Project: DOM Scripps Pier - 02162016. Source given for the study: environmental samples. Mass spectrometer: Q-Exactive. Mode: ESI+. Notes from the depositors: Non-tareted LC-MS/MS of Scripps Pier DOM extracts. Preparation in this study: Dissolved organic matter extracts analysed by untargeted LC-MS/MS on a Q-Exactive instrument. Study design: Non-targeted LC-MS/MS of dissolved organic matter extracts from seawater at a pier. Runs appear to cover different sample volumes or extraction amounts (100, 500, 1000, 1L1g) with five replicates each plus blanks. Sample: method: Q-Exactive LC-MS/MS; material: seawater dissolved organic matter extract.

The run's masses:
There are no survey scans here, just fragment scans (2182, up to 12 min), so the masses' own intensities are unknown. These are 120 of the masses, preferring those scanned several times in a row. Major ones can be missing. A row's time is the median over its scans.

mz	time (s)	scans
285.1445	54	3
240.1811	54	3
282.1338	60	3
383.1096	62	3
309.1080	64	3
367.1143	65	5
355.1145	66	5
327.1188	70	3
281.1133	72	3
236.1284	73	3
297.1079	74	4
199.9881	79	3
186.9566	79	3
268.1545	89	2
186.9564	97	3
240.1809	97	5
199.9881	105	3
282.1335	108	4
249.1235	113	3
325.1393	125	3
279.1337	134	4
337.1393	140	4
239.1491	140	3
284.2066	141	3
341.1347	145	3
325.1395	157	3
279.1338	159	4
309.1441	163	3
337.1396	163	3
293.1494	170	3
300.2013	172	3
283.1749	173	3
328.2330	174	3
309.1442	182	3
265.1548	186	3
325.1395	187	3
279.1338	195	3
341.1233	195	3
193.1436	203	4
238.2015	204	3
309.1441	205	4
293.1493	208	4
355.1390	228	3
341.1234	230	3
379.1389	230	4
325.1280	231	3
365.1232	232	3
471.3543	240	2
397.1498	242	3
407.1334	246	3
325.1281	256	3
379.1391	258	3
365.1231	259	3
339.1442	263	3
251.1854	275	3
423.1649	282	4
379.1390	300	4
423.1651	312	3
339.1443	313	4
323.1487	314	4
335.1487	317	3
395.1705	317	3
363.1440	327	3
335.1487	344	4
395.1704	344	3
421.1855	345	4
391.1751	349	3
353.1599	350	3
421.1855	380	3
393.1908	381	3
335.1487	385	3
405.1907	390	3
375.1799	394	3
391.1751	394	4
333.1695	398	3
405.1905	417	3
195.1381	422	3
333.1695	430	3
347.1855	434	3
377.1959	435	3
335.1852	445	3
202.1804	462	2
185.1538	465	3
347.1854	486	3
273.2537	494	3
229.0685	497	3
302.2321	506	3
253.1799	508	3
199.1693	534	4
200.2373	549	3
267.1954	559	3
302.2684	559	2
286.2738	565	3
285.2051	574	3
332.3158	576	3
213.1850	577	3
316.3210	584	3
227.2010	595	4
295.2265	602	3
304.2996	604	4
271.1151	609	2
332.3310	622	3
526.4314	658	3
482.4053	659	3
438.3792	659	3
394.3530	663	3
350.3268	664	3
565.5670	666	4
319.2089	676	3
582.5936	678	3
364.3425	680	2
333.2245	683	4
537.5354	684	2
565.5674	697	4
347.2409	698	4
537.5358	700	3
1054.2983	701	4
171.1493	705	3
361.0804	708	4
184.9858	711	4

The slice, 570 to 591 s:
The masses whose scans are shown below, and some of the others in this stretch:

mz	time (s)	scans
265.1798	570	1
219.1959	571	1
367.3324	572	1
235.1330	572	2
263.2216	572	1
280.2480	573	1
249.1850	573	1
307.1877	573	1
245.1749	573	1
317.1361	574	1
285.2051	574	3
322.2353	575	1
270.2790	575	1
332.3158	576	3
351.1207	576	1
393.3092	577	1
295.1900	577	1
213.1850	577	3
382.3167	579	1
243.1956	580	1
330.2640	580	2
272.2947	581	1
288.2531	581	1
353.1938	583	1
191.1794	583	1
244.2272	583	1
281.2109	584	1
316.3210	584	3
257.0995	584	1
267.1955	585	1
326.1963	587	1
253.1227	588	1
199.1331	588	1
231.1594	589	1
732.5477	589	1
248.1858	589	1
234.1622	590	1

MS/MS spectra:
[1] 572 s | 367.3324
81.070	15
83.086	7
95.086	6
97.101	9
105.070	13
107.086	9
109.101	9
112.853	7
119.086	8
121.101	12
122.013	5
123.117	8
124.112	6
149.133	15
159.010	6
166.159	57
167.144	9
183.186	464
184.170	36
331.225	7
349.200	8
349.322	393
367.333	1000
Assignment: Likely 1,13-diazacyclotetracosane-2,14-dione, O=C1CCCCCCCCCCNC(=O)CCCCCCCCCCN1 (C22H42N2O2, [M+H]+). Class: Lactams.
Candidates for C22H42N2O2 [M+H]+, with the chance of each:
1,13-diazacyclotetracosane-2,14-dione, O=C1CCCCCCCCCCNC(=O)CCCCCCCCCCN1 0.77
not listed 0.23
Annotated peaks:
m/z 367.333 C22H43N2O2+ (precursor)
m/z 349.322 C22H41N2O+ loss of H2O
m/z 184.170 C11H22NO+
m/z 183.186 C11H23N2+
m/z 166.159 C11H20N+

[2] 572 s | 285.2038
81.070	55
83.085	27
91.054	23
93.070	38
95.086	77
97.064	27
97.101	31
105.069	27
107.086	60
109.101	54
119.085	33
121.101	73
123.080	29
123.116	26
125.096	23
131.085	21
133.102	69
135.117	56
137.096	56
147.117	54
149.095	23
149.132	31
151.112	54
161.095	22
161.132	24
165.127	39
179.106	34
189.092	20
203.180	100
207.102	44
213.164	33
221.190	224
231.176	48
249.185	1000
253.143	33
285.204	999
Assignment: Ion formula C14H30NaO4+; adduct and structure open. Another ion of the same compound would help confirm this.

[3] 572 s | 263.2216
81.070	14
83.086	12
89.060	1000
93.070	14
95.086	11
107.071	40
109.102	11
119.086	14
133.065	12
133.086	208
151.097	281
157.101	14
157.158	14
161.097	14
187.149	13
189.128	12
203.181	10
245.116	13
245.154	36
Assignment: Likely 2-[2-(2-octoxyethoxy)ethoxy]ethanol, CCCCCCCCOCCOCCOCCO (C14H30O4, [M+H]+). Class: Organooxygen compounds.
Candidates for C14H30O4 [M+H]+, with the chance of each:
2-[2-(2-octoxyethoxy)ethoxy]ethanol, CCCCCCCCOCCOCCOCCO 0.77
2-[2-[2-(2-ethylhexoxy)ethoxy]ethoxy]ethanol, CCCCC(CC)COCCOCCOCCO 0.03
not listed 0.20
Annotated peaks:
m/z 151.097 C6H15O4+
m/z 107.071 C4H11O3+

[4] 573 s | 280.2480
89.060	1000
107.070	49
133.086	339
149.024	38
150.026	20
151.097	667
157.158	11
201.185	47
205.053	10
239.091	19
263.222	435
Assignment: Appears at about the same time as scan 3, and the two masses fit one molecule, C14H30O4, as [M+H]+ there and [M+NH4]+ here. So this ion is probably C14H34NO4+.
Candidates for C14H30O4 [M+NH4]+, with the chance of each:
2-[2-(2-octoxyethoxy)ethoxy]ethanol, CCCCCCCCOCCOCCOCCO 0.43
not listed 0.57
Annotated peaks:
m/z 263.222 C14H31O4+ loss of NH3
m/z 201.185 C12H25O2+
m/z 151.097 C6H15O4+
m/z 107.070 C4H11O3+

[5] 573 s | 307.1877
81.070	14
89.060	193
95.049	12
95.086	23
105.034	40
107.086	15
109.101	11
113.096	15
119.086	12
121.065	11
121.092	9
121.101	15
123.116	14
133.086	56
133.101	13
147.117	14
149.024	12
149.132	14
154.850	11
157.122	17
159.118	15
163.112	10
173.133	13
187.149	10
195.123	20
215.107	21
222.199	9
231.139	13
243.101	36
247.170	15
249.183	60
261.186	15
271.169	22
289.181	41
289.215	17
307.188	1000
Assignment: Ion formula C16H28NaO4+; adduct and structure open. Another ion of the same compound would help confirm this.
Annotated peaks:
m/z 307.188 C16H28NaO4+ (precursor)
m/z 249.183 C14H26NaO2+ loss of C2H2O2
m/z 247.170 C16H23O2+
m/z 187.149 C14H19+
m/z 173.133 C13H17+
m/z 163.112 C11H15O+
m/z 159.118 C12H15+
m/z 157.122 C9H17O2+
m/z 149.132 C11H17+
m/z 147.117 C11H15+
m/z 133.101 C10H13+
m/z 123.116 C9H15+
m/z 121.101 C9H13+
m/z 121.065 C8H9O+
m/z 119.086 C9H11+
m/z 113.096 C7H13O+
m/z 109.101 C8H13+
m/z 107.086 C8H11+
m/z 105.034 C7H5O+
m/z 95.086 C7H11+
m/z 95.049 C6H7O+
m/z 81.070 C6H9+

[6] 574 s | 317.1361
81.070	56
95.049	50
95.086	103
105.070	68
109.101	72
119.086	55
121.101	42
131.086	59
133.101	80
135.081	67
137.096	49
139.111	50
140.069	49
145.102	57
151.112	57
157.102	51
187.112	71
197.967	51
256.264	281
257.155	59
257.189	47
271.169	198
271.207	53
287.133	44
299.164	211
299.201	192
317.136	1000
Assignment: Ion formula C16H22NaO5+; adduct and structure open. Another ion of the same compound would help confirm this.

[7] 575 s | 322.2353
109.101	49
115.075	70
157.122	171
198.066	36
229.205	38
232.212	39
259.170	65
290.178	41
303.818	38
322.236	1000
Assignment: Best ion formula, uncertain: C17H33NNaO3+. Another ion of the same compound would help confirm this.
Annotated peaks:
m/z 322.236 C17H33NNaO3+ (precursor)
m/z 157.122 C9H17O2+
m/z 115.075 C6H11O2+
m/z 109.101 C8H13+

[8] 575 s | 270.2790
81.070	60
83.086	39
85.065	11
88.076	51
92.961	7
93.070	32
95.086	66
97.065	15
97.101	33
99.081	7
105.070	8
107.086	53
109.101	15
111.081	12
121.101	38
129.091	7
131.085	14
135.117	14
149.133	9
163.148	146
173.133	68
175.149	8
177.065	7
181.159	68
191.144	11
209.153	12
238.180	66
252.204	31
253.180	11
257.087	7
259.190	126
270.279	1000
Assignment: By mass alone: 97.101 C7H13+, 88.076 C4H10NO+, 85.065 C5H9O+, 83.086 C6H11+.

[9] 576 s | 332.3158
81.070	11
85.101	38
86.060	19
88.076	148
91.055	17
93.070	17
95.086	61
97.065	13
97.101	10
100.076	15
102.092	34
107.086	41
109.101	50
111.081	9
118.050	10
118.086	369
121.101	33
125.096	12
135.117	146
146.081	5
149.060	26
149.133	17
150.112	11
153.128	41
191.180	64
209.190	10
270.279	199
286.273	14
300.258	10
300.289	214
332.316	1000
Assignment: Best ion formula, uncertain: C19H42NO3+.
Annotated peaks:
m/z 332.316 C19H42NO3+ (precursor)
m/z 300.289 C18H38NO2+ loss of CH4O
m/z 270.279 C17H36NO+ loss of C2H6O2
m/z 153.128 C10H17O+
m/z 149.133 C11H17+
m/z 135.117 C10H15+
m/z 121.101 C9H13+
m/z 118.086 C5H12NO2+
m/z 109.101 C8H13+
m/z 107.086 C8H11+
m/z 102.092 C5H12NO+
m/z 95.086 C7H11+
m/z 93.070 C7H9+
m/z 91.055 C7H7+
m/z 88.076 C4H10NO+
m/z 86.060 C4H8NO+
m/z 85.101 C6H13+

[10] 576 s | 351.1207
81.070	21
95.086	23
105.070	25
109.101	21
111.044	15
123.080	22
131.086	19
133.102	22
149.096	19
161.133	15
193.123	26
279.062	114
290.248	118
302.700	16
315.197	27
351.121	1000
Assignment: By mass alone: 161.133 C12H17+, 149.096 C10H13O+, 133.102 C10H13+, 131.086 C10H11+, 123.080 C8H11O+, 109.101 C8H13+, 105.070 C8H9+, 95.086 C7H11+, 81.070 C6H9+.

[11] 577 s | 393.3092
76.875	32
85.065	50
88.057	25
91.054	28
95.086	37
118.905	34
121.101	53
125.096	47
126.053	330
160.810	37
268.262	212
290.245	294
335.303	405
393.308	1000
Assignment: [M+Na]+ of C21H42N2O3; probably Myristamidopropyl betaine, CCCCCCCCCCCCCC(=O)NCCC[N+](C)(C)CC(=O)[O-] or a near isomer. Class: Carboxylic acids and derivatives.
Annotated peaks:
m/z 393.308 C21H42N2NaO3+ (precursor)
m/z 335.303 C19H40N2NaO+ loss of C2H2O2
m/z 290.245 C17H33NNaO+
m/z 126.053 C4H9NNaO2+
m/z 125.096 C8H13O+
m/z 121.101 C9H13+
m/z 95.086 C7H11+
m/z 91.054 C7H7+
m/z 85.065 C5H9O+

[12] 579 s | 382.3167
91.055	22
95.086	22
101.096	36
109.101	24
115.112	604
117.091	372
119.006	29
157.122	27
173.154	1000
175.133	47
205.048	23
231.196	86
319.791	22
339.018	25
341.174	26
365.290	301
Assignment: Likely formula C19H40O6 ([M+NH4]+, ion C19H44NO6+). Class: Organooxygen compounds.
Candidates for C19H40O6 [M+NH4]+, with the chance of each:
5,8,11,14-tetramethyl-4,7,10,13,16-pentaoxaicosan-2-ol, CCCCOCC(C)OCC(C)OCC(C)OCC(C)OCC(C)O 0.47
CCCCOC(C)COC(C)COC(C)COC(C)COC(C)CO 0.11
CC(C)COC(C)COC(C)COC(C)COC(C)COC(C)CO 0.09
not listed 0.33
Annotated peaks:
m/z 365.290 C19H41O6+ loss of NH3
m/z 175.133 C9H19O3+
m/z 173.154 C10H21O2+
m/z 117.091 C6H13O2+
m/z 115.112 C7H15O+

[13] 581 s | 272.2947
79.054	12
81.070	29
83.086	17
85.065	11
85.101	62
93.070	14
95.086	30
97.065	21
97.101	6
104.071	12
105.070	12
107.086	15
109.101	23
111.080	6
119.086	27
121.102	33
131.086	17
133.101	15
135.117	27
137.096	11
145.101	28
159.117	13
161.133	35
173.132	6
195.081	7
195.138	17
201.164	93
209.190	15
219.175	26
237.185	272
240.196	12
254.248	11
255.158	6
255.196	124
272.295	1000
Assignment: By mass alone: 85.101 C6H13+.

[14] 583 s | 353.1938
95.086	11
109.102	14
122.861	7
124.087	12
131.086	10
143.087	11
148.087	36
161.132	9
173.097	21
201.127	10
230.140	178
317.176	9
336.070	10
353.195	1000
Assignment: Ion formula C17H30NaO6+; adduct and structure open. Another ion of the same compound would help confirm this.

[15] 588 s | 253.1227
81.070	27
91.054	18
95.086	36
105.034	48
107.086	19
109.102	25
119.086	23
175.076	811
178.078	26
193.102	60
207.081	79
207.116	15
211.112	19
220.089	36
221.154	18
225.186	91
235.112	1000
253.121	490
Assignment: Likely formula C17H16O2 ([M+H]+, ion C17H17O2+).
Annotated peaks:
m/z 253.121 C17H17O2+ (precursor)
m/z 235.112 C17H15O+ loss of H2O
m/z 207.081 C15H11O+ loss of C2H6O
m/z 193.102 C15H13+ loss of C2H4O2
m/z 175.076 C11H11O2+ loss of C6H6
m/z 105.034 C7H5O+

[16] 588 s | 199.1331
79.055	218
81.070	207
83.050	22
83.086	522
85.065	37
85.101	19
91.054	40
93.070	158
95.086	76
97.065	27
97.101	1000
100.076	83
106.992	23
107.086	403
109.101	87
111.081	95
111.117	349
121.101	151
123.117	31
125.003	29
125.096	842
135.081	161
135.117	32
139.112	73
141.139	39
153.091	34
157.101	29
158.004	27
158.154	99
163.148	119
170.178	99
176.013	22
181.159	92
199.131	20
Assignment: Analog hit: Azelaic acid | O=C(O)CCCCCCCC(=O)O | [M+H-H2O]+ | delta +28.0313 | +C2H4. That gives C11H19O3+. The scaffold is a hypothesis.
Annotated peaks:
m/z 199.131 C11H19O3+ (precursor)
m/z 153.091 C9H13O2+ loss of C2H6O
m/z 139.112 C9H15O+ loss of C2H4O2
m/z 135.117 C10H15+ loss of CH2O2 + H2O
m/z 135.081 C9H11O+
m/z 125.096 C8H13O+ loss of C3H6O2
m/z 123.117 C9H15+ loss of C2H4O3
m/z 121.101 C9H13+ loss of C2H6O3
m/z 111.117 C8H15+ loss of C3H4O3
m/z 111.081 C7H11O+ loss of C4H8O2
m/z 109.101 C8H13+ loss of C3H6O3
m/z 107.086 C8H11+ loss of C3H8O3
m/z 97.101 C7H13+
m/z 97.065 C6H9O+
m/z 95.086 C7H11+
m/z 93.070 C7H9+
m/z 85.065 C5H9O+
m/z 83.086 C6H11+
m/z 83.050 C5H7O+
m/z 81.070 C6H9+
m/z 79.055 C6H7+

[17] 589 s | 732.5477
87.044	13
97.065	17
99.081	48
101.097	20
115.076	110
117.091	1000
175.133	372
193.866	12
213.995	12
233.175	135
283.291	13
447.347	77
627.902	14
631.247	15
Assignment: Likely PPG (12), CC(O)COC(C)COC(C)COC(C)COC(C)COC(C)COC(C)COC(C)COC(C)COC(C)COC(C)COC(C)CO (C36H74O13, [M+NH4]+). Class: Organooxygen compounds.
Candidates for C36H74O13 [M+NH4]+, with the chance of each:
PPG (12), CC(O)COC(C)COC(C)COC(C)COC(C)COC(C)COC(C)COC(C)COC(C)COC(C)COC(C)COC(C)CO 0.89
not listed 0.11
Annotated peaks:
m/z 233.175 C12H25O4+
m/z 175.133 C9H19O3+
m/z 117.091 C6H13O2+
m/z 115.076 C6H11O2+
m/z 99.081 C6H11O+

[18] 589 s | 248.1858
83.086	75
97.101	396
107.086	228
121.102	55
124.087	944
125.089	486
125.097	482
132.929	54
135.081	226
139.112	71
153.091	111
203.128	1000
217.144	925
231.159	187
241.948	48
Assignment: Likely formula C12H22O4 ([M+NH4]+, ion C12H26NO4+). Class: Fatty Acyls.
Candidates for C12H22O4 [M+NH4]+, with the chance of each:
9-O-ethyl 1-O-methyl nonanedioate, CCOC(=O)CCCCCCCC(=O)OC 0.22
10-ethoxy-10-oxodecanoic acid, CCOC(=O)CCCCCCCCC(=O)O 0.05
not listed 0.73
Annotated peaks:
m/z 231.159 C12H23O4+ loss of NH3
m/z 217.144 C11H21O4+ loss of CH5N
m/z 203.128 C10H19O4+ loss of C2H7N
m/z 153.091 C9H13O2+
m/z 139.112 C9H15O+
m/z 135.081 C9H11O+
m/z 125.097 C8H13O+
m/z 121.102 C9H13+
m/z 107.086 C8H11+
m/z 97.101 C7H13+
m/z 83.086 C6H11+

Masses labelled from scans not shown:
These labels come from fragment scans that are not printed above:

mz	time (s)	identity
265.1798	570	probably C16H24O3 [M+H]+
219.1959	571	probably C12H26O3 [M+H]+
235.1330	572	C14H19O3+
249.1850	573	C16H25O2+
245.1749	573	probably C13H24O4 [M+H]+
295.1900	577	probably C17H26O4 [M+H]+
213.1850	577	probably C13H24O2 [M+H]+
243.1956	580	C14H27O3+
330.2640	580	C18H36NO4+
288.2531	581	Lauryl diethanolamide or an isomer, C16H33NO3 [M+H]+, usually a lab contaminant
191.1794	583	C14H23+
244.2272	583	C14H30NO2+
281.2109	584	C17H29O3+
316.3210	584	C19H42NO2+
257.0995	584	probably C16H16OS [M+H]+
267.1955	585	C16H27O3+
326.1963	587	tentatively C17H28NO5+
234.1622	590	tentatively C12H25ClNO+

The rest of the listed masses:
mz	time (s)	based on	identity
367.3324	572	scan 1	likely 1,13-diazacyclotetracosane-2,14-dione, C22H42N2O2 [M+H]+, usually a lab contaminant
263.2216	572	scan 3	likely 2-[2-(2-octoxyethoxy)ethoxy]ethanol, C14H30O4 [M+H]+, usually a lab contaminant
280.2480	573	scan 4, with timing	probably [M+NH4]+ of the molecule that gives 263.2216 (likely 2-[2-(2-octoxyethoxy)ethoxy]ethanol), usually a lab contaminant
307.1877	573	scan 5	probably C16H28NaO4+
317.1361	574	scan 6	probably C16H22NaO5+
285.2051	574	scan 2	probably C14H30NaO4+
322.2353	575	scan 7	tentatively C17H33NNaO3+
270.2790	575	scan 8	not assigned
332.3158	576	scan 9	tentatively C19H42NO3+
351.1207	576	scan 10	not assigned
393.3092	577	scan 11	likely Myristamidopropyl betaine or an isomer, C21H42N2O3 [M+Na]+, usually a lab contaminant
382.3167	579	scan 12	probably C19H40O6 [M+NH4]+
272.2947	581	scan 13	not assigned
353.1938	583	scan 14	probably C17H30NaO6+
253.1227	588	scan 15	probably C17H16O2 [M+H]+
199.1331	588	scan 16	C11H19O3+
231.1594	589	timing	probably [M+H]+ of the molecule that gives 248.1858 (C12H22O4)
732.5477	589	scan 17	likely PPG (12), C36H74O13 [M+NH4]+, usually a lab contaminant
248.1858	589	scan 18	probably C12H22O4 [M+NH4]+

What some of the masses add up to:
- At 572 s, 2 masses probably come from one molecule, likely 2-[2-(2-octoxyethoxy)ethoxy]ethanol (C14H30O4), usually a lab contaminant: 263.2216 [M+H]+ and 280.2480 [M+NH4]+.
- At 589 s, 2 masses probably come from one molecule, C12H22O4: 248.1858 [M+NH4]+ and 231.1594 [M+H]+.